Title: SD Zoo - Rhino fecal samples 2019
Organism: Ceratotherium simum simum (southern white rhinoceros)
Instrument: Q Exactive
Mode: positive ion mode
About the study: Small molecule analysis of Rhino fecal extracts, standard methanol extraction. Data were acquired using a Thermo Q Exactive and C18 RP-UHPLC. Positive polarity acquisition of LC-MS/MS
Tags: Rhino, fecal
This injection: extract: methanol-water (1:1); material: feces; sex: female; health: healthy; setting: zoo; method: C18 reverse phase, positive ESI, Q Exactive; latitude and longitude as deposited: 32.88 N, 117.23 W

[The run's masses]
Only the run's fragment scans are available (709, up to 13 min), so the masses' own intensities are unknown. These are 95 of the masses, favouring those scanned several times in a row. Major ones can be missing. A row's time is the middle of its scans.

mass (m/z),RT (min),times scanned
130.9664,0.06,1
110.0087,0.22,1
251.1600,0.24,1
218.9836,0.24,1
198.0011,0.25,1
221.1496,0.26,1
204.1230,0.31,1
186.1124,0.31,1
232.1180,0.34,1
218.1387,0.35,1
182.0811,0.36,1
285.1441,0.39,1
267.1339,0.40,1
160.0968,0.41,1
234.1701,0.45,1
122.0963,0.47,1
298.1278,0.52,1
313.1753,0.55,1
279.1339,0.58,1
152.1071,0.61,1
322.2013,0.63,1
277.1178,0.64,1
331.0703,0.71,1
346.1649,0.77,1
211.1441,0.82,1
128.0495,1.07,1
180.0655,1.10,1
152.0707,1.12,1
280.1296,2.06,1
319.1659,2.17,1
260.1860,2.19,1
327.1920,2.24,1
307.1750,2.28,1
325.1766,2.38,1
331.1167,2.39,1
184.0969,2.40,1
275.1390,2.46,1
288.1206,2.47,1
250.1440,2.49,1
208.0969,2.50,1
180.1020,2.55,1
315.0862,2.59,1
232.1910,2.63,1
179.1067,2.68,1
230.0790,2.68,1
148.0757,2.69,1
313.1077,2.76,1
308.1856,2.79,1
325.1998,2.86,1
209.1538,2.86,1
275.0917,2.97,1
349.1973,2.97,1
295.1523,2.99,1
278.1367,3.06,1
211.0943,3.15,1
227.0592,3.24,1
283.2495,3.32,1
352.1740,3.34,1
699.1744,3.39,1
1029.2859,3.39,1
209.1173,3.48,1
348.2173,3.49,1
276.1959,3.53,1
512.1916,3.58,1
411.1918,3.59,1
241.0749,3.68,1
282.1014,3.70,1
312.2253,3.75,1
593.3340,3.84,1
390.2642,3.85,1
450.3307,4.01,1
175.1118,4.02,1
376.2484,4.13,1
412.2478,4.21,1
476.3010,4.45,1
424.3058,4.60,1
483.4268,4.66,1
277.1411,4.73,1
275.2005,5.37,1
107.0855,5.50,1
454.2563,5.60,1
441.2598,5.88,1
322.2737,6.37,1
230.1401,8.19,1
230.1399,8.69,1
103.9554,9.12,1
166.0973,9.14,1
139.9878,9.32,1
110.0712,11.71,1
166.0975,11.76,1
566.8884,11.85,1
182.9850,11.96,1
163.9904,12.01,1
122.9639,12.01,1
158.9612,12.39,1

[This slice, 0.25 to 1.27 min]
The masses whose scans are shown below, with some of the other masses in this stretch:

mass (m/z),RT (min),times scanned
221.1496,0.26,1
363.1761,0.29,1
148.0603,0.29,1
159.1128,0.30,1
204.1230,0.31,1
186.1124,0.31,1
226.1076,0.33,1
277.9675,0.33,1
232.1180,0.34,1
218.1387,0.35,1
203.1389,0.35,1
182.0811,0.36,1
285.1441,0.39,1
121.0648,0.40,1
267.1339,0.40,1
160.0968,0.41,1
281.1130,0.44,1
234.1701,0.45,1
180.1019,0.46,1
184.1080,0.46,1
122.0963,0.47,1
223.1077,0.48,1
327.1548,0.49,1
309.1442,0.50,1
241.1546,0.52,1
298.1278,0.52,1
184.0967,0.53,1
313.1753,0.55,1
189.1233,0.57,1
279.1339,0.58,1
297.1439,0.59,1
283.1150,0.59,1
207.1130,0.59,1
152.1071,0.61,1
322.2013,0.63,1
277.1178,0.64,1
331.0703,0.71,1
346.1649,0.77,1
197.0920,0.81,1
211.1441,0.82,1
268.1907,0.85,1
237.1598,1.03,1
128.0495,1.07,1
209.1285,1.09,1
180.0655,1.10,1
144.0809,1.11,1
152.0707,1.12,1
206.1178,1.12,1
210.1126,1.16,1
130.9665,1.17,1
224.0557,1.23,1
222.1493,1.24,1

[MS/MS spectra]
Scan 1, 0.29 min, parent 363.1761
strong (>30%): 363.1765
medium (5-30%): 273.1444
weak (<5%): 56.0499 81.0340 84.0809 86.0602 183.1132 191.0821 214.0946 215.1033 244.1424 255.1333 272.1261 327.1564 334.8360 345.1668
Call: C15H27N2O8+ fits the precursor's mass; [M+H]+ of C15H26N2O8. Structure not assigned.
Annotated peaks:
  m/z 363.1765 C15H27N2O8+ (precursor)
  m/z 345.1668 C15H25N2O7+ loss of H2O
  m/z 273.1444 C12H21N2O5+ loss of C3H6O3
  m/z 255.1333 C12H19N2O4+ loss of C3H8O4
  m/z 215.1033 C9H15N2O4+ loss of C6H12O4
  m/z 214.0946 C9H14N2O4+•
  m/z 191.0821 C10H11N2O2+
  m/z 183.1132 C9H15N2O2+ loss of C6H12O6
  m/z 84.0809 C5H10N+

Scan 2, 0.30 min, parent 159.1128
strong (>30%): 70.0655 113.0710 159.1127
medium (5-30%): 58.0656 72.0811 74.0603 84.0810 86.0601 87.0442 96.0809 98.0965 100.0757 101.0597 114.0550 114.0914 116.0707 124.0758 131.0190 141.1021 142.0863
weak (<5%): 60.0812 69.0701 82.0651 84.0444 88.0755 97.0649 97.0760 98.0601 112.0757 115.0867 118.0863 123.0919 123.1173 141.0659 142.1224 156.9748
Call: Ion C7H15N2O2+, likely [M+H]+ of C7H14N2O2; structure open. Confidence 0.72.
Annotated peaks:
  m/z 159.1127 C7H15N2O2+ (precursor)
  m/z 142.0863 C7H12NO2+ loss of NH3
  m/z 141.1021 C7H13N2O+ loss of H2O
  m/z 124.0758 C7H10NO+ loss of H2O + NH3
  m/z 123.0919 C7H11N2+ loss of 2 H2O
  m/z 118.0863 C5H12NO2+ loss of C2H3N
  m/z 116.0707 C5H10NO2+ loss of C2H5N
  m/z 115.0867 C5H11N2O+ loss of C2H4O
  m/z 114.0914 C6H12NO+ loss of CH3NO
  m/z 114.0550 C5H8NO2+ loss of C2H7N
  m/z 113.0710 C5H9N2O+ loss of C2H6O
  m/z 112.0757 C6H10NO+ loss of CH5NO
  m/z 101.0597 C5H9O2+ loss of C2H6N2
  m/z 100.0757 C5H10NO+ loss of C2H5NO
  m/z 98.0965 C6H12N+ loss of CH3NO2
  m/z 98.0601 C5H8NO+ loss of C2H7NO
  m/z 97.0760 C5H9N2+ loss of C2H6O2
  m/z 97.0649 C6H9O+ loss of CH6N2O
  m/z 96.0809 C6H10N+ loss of CH5NO2
  m/z 88.0755 C4H10NO+ loss of C3H5NO
  m/z 87.0442 C4H7O2+ loss of C3H8N2
  m/z 86.0601 C4H8NO+ loss of C3H7NO
  m/z 84.0810 C5H10N+ loss of C2H5NO2
  m/z 74.0603 C3H8NO+ loss of C4H7NO
  m/z 72.0811 C4H10N+ loss of C3H5NO2
  m/z 70.0655 C4H8N+ loss of C3H7NO2
  m/z 69.0701 C5H9+ loss of C2H6N2O2
  m/z 60.0812 C3H10N+ loss of C4H5NO2
  m/z 58.0656 C3H8N+ loss of C4H7NO2

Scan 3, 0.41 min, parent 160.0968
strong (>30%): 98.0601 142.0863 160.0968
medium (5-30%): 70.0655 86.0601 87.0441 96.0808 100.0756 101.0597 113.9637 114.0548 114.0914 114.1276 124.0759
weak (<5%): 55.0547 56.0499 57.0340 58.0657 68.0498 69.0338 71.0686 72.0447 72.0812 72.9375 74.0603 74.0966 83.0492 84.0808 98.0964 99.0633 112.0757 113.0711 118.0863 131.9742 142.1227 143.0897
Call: Composition C7H14NO3+; not identified further. Confidence 1.00. Likely class: Pyrrolidines.
Annotated peaks:
  m/z 160.0968 C7H14NO3+ (precursor)
  m/z 142.0863 C7H12NO2+ loss of H2O
  m/z 124.0759 C7H10NO+ loss of 2 H2O
  m/z 118.0863 C5H12NO2+ loss of C2H2O
  m/z 114.0914 C6H12NO+ loss of CH2O2
  m/z 114.0548 C5H8NO2+ loss of C2H6O
  m/z 101.0597 C5H9O2+ loss of C2H5NO
  m/z 100.0756 C5H10NO+ loss of C2H4O2
  m/z 98.0601 C5H8NO+ loss of C2H6O2
  m/z 96.0808 C6H10N+ loss of CH2O2 + H2O
  m/z 87.0441 C4H7O2+ loss of C3H7NO
  m/z 86.0601 C4H8NO+ loss of C3H6O2
  m/z 70.0655 C4H8N+ loss of C3H6O3

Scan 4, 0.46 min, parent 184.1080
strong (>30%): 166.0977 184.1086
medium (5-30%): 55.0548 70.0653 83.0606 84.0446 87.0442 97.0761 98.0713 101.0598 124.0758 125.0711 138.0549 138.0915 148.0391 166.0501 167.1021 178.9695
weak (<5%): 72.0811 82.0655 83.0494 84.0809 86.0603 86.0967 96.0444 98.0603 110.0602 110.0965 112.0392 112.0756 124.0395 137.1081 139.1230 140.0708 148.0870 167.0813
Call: Ion C8H14N3O2+, likely [M+H]+ of C8H13N3O2; structure open. Confidence 0.73.
Annotated peaks:
  m/z 184.1086 C8H14N3O2+ (precursor)
  m/z 167.0813 C8H11N2O2+ loss of NH3
  m/z 166.0977 C8H12N3O+ loss of H2O
  m/z 138.0549 C7H8NO2+ loss of CH6N2
  m/z 125.0711 C6H9N2O+ loss of C2H5NO
  m/z 124.0758 C7H10NO+ loss of CH4N2O
  m/z 101.0598 C5H9O2+ loss of C3H5N3
  m/z 98.0713 C4H8N3+ loss of C4H6O2
  m/z 97.0761 C5H9N2+ loss of C3H5NO2
  m/z 87.0442 C4H7O2+ loss of C4H7N3
  m/z 84.0446 C4H6NO+ loss of C4H8N2O
  m/z 83.0606 C4H7N2+ loss of C4H7NO2
  m/z 70.0653 C4H8N+ loss of C4H6N2O2
  m/z 55.0548 C4H7+ loss of C4H7N3O2

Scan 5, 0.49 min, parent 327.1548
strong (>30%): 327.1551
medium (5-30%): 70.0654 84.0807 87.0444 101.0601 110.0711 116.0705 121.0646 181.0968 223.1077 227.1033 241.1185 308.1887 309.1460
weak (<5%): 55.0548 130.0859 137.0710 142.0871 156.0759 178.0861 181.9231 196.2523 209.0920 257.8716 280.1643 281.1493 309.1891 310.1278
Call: Composition C15H23N2O6+; not identified further. Confidence 0.93.
Annotated peaks:
  m/z 327.1551 C15H23N2O6+ (precursor)
  m/z 310.1278 C15H20NO6+ loss of NH3
  m/z 281.1493 C14H21N2O4+ loss of CH2O2
  m/z 241.1185 C11H17N2O4+ loss of C4H6O2
  m/z 227.1033 C10H15N2O4+ loss of C5H8O2
  m/z 223.1077 C11H15N2O3+ loss of C4H8O3
  m/z 209.0920 C10H13N2O3+ loss of C5H10O3
  m/z 181.0968 C9H13N2O2+ loss of C6H10O4
  m/z 178.0861 C10H12NO2+ loss of C5H11NO4
  m/z 142.0871 C7H12NO2+ loss of C8H11NO4
  m/z 137.0710 C7H9N2O+ loss of C8H14O5
  m/z 130.0859 C6H12NO2+ loss of C9H11NO4
  m/z 121.0646 C8H9O+
  m/z 116.0705 C5H10NO2+
  m/z 101.0601 C5H9O2+
  m/z 87.0444 C4H7O2+
  m/z 84.0807 C5H10N+
  m/z 70.0654 C4H8N+
  m/z 55.0548 C4H7+

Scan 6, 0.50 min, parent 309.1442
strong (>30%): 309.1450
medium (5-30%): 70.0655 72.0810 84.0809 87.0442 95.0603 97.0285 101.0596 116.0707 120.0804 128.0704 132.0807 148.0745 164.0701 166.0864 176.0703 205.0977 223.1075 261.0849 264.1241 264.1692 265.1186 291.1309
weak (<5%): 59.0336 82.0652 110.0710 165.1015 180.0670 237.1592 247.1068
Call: Ion formula probably C15H21N2O5+. Confidence 0.66.
Annotated peaks:
  m/z 309.1450 C15H21N2O5+ (precursor)
  m/z 265.1186 C13H17N2O4+ loss of C2H4O
  m/z 264.1241 C14H18NO4+ loss of CH3NO
  m/z 237.1592 C13H21N2O2+ loss of C2O3
  m/z 223.1075 C11H15N2O3+ loss of C4H6O2
  m/z 205.0977 C11H13N2O2+ loss of C4H8O3
  m/z 176.0703 C10H10NO2+ loss of C5H11NO3
  m/z 166.0864 C9H12NO2+ loss of C6H9NO3
  m/z 165.1015 C9H13N2O+ loss of C6H8O4
  m/z 164.0701 C9H10NO2+ loss of C6H11NO3
  m/z 132.0807 C9H10N+ loss of C6H11NO5
  m/z 128.0704 C6H10NO2+ loss of C9H11NO3
  m/z 120.0804 C8H10N+ loss of C7H11NO5
  m/z 116.0707 C5H10NO2+ loss of C10H11NO3
  m/z 101.0596 C5H9O2+
  m/z 97.0285 C5H5O2+
  m/z 95.0603 C5H7N2+
  m/z 87.0442 C4H7O2+
  m/z 84.0809 C5H10N+
  m/z 82.0652 C5H8N+
  m/z 72.0810 C4H10N+
  m/z 70.0655 C4H8N+

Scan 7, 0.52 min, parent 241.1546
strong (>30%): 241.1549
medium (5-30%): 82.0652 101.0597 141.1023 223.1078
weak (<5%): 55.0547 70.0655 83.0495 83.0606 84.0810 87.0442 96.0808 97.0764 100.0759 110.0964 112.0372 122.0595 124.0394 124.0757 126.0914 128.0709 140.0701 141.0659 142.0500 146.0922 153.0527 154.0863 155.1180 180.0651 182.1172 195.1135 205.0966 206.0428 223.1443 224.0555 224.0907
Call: Ion C12H21N2O3+, likely [M+H]+ of C12H20N2O3; structure open. Confidence 0.81.
Annotated peaks:
  m/z 241.1549 C12H21N2O3+ (precursor)
  m/z 223.1443 C12H19N2O2+ loss of H2O
  m/z 195.1135 C10H15N2O2+ loss of C2H6O
  m/z 182.1172 C10H16NO2+ loss of C2H5NO
  m/z 155.1180 C8H15N2O+ loss of C4H6O2
  m/z 154.0863 C8H12NO2+ loss of C4H9NO
  m/z 142.0500 C6H8NO3+ loss of C6H13N
  m/z 141.1023 C7H13N2O+ loss of C5H8O2
  m/z 141.0659 C6H9N2O2+ loss of C6H12O
  m/z 140.0701 C7H10NO2+ loss of C5H11NO
  m/z 128.0709 C6H10NO2+ loss of C6H11NO
  m/z 126.0914 C7H12NO+ loss of C5H9NO2
  m/z 124.0757 C7H10NO+ loss of C5H11NO2
  m/z 124.0394 C6H6NO2+ loss of C6H15NO
  m/z 122.0595 C7H8NO+ loss of C5H13NO2
  m/z 110.0964 C7H12N+ loss of C5H9NO3
  m/z 101.0597 C5H9O2+ loss of C7H12N2O
  m/z 100.0759 C5H10NO+ loss of C7H11NO2
  m/z 97.0764 C5H9N2+ loss of C7H12O3
  m/z 96.0808 C6H10N+ loss of C6H11NO3
  m/z 87.0442 C4H7O2+ loss of C8H14N2O
  m/z 84.0810 C5H10N+ loss of C7H11NO3
  m/z 83.0606 C4H7N2+ loss of C8H14O3
  m/z 83.0495 C5H7O+ loss of C7H14N2O2
  m/z 82.0652 C5H8N+ loss of C7H13NO3
  m/z 70.0655 C4H8N+ loss of C8H13NO3
  m/z 55.0547 C4H7+ loss of C8H14N2O3

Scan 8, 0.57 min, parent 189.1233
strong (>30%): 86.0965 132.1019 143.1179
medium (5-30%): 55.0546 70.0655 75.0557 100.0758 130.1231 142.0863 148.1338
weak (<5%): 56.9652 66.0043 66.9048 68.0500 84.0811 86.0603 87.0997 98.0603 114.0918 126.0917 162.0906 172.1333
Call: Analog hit: Gly-Val | CC(C)C(NC(=O)CN)C(=O)O | [M+H]+ | delta +14.0157 | +CH2. So [M+H]+ of C8H16N2O3. The link is tentative.
Annotated peaks:
  m/z 143.1179 C7H15N2O+ loss of CH2O2
  m/z 142.0863 C7H12NO2+ loss of CH5NO
  m/z 132.1019 C6H14NO2+ loss of C2H3NO
  m/z 98.0603 C5H8NO+ loss of C3H9NO2
  m/z 86.0965 C5H12N+ loss of C3H5NO3
  m/z 84.0811 C5H10N+ loss of C3H7NO3
  m/z 70.0655 C4H8N+ loss of C4H9NO3
  m/z 55.0546 C4H7+ loss of C4H10N2O3

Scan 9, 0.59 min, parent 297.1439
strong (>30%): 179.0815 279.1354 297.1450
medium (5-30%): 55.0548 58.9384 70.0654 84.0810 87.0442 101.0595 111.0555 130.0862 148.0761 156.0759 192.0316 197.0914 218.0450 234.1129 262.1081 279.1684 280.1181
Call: Precursor loses NH3 to 280.1181. Low-mass fragments fit 130.0862 C6H12NO2+, 111.0555 C5H7N2O+, 101.0595 C5H9O2+, 87.0442 C4H7O2+, 84.0810 C5H10N+, 70.0654 C4H8N+. Commonly read as 84.0810 (lysine or pipecolate immonium), 70.0654 (proline immonium), though other structures fit.

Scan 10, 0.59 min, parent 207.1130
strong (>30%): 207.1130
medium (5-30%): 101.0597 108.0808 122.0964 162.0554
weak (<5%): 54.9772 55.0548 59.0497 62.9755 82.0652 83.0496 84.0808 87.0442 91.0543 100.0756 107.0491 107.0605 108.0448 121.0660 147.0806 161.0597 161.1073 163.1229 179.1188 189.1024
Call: Composition C11H15N2O2+; not identified further. Confidence 0.98.
Annotated peaks:
  m/z 207.1130 C11H15N2O2+ (precursor)
  m/z 189.1024 C11H13N2O+ loss of H2O
  m/z 179.1188 C10H15N2O+ loss of CO
  m/z 163.1229 C10H15N2+ loss of CO2
  m/z 162.0554 C9H8NO2+ loss of C2H7N
  m/z 161.1073 C10H13N2+ loss of CH2O2
  m/z 161.0597 C10H9O2+ loss of CH6N2
  m/z 147.0806 C10H11O+ loss of CH4N2O
  m/z 122.0964 C8H12N+ loss of C3H3NO2
  m/z 108.0808 C7H10N+ loss of C4H5NO2
  m/z 108.0448 C6H6NO+ loss of C5H9NO
  m/z 107.0605 C6H7N2+ loss of C5H8O2
  m/z 107.0491 C7H7O+ loss of C4H8N2O
  m/z 101.0597 C5H9O2+ loss of C6H6N2
  m/z 100.0756 C5H10NO+ loss of C6H5NO
  m/z 91.0543 C7H7+ loss of C4H8N2O2
  m/z 87.0442 C4H7O2+ loss of C7H8N2
  m/z 84.0808 C5H10N+ loss of C6H5NO2
  m/z 83.0496 C5H7O+ loss of C6H8N2O
  m/z 82.0652 C5H8N+ loss of C6H7NO2
  m/z 59.0497 C3H7O+ loss of C8H8N2O
  m/z 55.0548 C4H7+ loss of C7H8N2O2

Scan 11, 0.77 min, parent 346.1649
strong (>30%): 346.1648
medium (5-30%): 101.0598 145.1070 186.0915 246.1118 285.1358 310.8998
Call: Ranked ion formulas (unconfirmed): C19H24NO5+, score 0.82. If C19H24NO5+: assigned ions: 246.1118 C14H16NO3+, 186.0915 C12H12NO+, 101.0598 C5H9O2+.

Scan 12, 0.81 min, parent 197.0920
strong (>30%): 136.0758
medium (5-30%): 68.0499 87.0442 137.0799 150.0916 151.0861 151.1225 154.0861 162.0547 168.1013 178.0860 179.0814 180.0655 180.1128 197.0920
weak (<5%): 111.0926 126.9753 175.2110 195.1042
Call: Ion C9H13N2O3+, likely [M+H]+ of C9H12N2O3; structure open. Confidence 0.91.
Possible structures for C9H12N2O3 [M+H]+ (probability):
  NC(=O)c1ccn(CCCC(=O)O)c1 (in silico), p=0.10
  NC(=O)c1cccn1CCCC(=O)O (in silico), p=0.04
  something else, p=0.86
Annotated peaks:
  m/z 197.0920 C9H13N2O3+ (precursor)
  m/z 180.0655 C9H10NO3+ loss of NH3
  m/z 179.0814 C9H11N2O2+ loss of H2O
  m/z 162.0547 C9H8NO2+ loss of H2O + NH3
  m/z 154.0861 C8H12NO2+ loss of HNCO
  m/z 151.0861 C8H11N2O+ loss of CH2O2
  m/z 136.0758 C8H10NO+ loss of CH3NO2
  m/z 87.0442 C4H7O2+ loss of C5H6N2O
  m/z 68.0499 C4H6N+ loss of C5H7NO3

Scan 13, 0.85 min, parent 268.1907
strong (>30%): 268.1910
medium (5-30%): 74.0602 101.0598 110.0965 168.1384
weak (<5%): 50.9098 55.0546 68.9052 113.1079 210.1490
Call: Composition C15H26NO3+; not identified further. Confidence 0.99.
Annotated peaks:
  m/z 268.1910 C15H26NO3+ (precursor)
  m/z 210.1490 C12H20NO2+ loss of C3H6O
  m/z 168.1384 C10H18NO+ loss of C5H8O2
  m/z 110.0965 C7H12N+ loss of C8H14O3
  m/z 101.0598 C5H9O2+ loss of C10H17NO
  m/z 74.0602 C3H8NO+ loss of C12H18O2
  m/z 55.0546 C4H7+

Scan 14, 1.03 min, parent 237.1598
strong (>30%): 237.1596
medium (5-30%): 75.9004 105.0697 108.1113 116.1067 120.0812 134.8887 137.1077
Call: Composition C13H21N2O2+; not identified further. Confidence 0.93.
Annotated peaks:
  m/z 237.1596 C13H21N2O2+ (precursor)
  m/z 137.1077 C8H13N2+ loss of C5H8O2
  m/z 120.0812 C8H10N+ loss of C5H11NO2
  m/z 116.1067 C6H14NO+ loss of C7H7NO
  m/z 105.0697 C8H9+ loss of C5H12N2O2

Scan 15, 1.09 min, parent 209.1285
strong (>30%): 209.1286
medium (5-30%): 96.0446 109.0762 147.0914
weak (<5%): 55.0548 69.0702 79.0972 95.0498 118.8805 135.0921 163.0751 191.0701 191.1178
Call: Composition C11H17N2O2+; not identified further. Confidence 0.94.
Annotated peaks:
  m/z 209.1286 C11H17N2O2+ (precursor)
  m/z 191.1178 C11H15N2O+ loss of H2O
  m/z 163.0751 C10H11O2+ loss of CH6N2
  m/z 147.0914 C9H11N2+ loss of C2H6O2
  m/z 135.0921 C8H11N2+ loss of C3H6O2
  m/z 109.0762 C6H9N2+ loss of C5H8O2
  m/z 96.0446 C5H6NO+ loss of C6H11NO
  m/z 95.0498 C6H7O+ loss of C5H10N2O
  m/z 69.0702 C5H9+ loss of C6H8N2O2
  m/z 55.0548 C4H7+ loss of C7H10N2O2

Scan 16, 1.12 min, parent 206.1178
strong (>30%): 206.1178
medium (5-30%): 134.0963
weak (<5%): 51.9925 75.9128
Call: Ion C12H16NO2+, likely [M+H]+ of C12H15NO2; structure open. Confidence 0.88.
Possible structures for C12H15NO2 [M+H]+ (probability):
  2-(5-ethyl-2-pyridinyl)ethyl prop-2-enoate, C=CC(=O)OCCc1ccc(CC)cn1, p=0.31
  something else, p=0.69
Annotated peaks:
  m/z 206.1178 C12H16NO2+ (precursor)
  m/z 134.0963 C9H12N+ loss of C3H4O2

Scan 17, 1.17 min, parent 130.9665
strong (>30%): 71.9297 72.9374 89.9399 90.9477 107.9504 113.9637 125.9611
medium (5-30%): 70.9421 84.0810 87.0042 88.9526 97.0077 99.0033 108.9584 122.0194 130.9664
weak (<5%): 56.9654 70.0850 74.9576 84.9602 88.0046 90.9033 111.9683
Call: Reads as inorganic or metal-containing ion. Confidence 0.80.

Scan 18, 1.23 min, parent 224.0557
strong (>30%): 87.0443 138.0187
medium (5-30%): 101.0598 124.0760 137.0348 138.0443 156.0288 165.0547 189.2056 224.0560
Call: Ranked ion formulas (unconfirmed): C10H10NO5+, score 0.85. If right, neutral C10H9NO5, [M+H]+. If C10H10NO5+: assigned product ions: 165.0547 C9H9O3+, 156.0288 C6H6NO4+, 138.0187 C6H4NO3+, 124.0760 C7H10NO+, 87.0443 C4H7O2+.

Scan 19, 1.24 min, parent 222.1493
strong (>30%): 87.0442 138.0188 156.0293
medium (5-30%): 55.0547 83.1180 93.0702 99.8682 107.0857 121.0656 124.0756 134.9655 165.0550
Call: Ion formula probably C13H20NO2+. This scan alone may not settle the call. Confidence 0.57.
Annotated peaks:
  m/z 124.0756 C7H10NO+ loss of C6H10O
  m/z 121.0656 C8H9O+ loss of C5H11NO
  m/z 107.0857 C8H11+ loss of C5H9NO2
  m/z 93.0702 C7H9+ loss of C6H11NO2
  m/z 87.0442 C4H7O2+ loss of C9H13N
  m/z 55.0547 C4H7+ loss of C9H13NO2

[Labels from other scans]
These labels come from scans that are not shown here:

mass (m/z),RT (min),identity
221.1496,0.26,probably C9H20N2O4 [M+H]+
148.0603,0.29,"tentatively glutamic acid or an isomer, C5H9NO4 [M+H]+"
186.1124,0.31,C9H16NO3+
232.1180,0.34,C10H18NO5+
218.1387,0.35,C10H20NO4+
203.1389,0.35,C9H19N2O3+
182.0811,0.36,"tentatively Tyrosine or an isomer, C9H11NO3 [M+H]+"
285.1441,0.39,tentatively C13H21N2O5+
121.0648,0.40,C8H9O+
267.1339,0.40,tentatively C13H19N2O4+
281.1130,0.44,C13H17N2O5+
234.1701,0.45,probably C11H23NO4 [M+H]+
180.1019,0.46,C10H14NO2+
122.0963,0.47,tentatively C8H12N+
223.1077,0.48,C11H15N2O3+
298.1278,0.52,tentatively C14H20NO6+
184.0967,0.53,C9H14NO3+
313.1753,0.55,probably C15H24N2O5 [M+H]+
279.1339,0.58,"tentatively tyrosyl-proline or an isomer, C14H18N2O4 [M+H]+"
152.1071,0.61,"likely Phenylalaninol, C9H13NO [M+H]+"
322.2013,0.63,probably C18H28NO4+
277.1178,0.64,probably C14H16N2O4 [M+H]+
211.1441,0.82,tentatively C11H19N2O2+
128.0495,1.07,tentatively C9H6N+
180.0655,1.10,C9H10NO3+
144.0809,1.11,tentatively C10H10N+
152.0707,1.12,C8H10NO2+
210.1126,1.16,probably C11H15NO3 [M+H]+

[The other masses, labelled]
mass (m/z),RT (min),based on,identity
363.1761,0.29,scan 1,probably C15H26N2O8 [M+H]+
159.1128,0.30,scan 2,probably C7H14N2O2 [M+H]+
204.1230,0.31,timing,probably [M+H-NH3]+ of the molecule that gives 221.1496 (C9H20N2O4)
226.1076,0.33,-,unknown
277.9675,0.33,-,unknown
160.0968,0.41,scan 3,C7H14NO3+
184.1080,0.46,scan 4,probably C8H13N3O2 [M+H]+
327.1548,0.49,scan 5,C15H23N2O6+
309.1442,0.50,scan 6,tentatively C15H21N2O5+
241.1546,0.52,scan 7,probably C12H20N2O3 [M+H]+
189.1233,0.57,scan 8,probably C8H16N2O3 [M+H]+
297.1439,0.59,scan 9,unknown
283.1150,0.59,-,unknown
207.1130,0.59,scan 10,C11H15N2O2+
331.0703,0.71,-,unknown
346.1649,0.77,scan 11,unknown
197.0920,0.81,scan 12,probably C9H12N2O3 [M+H]+
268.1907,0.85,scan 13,C15H26NO3+
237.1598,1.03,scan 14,C13H21N2O2+
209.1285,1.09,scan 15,C11H17N2O2+
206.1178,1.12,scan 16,probably C12H15NO2 [M+H]+
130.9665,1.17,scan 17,probably an inorganic or metal-containing ion
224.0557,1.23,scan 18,unknown
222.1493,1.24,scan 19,tentatively C13H20NO2+

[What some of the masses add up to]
- At 0.26 min, 2 masses probably come from one molecule, C9H20N2O4: 221.1496 [M+H]+ and 204.1230 [M+H-NH3]+.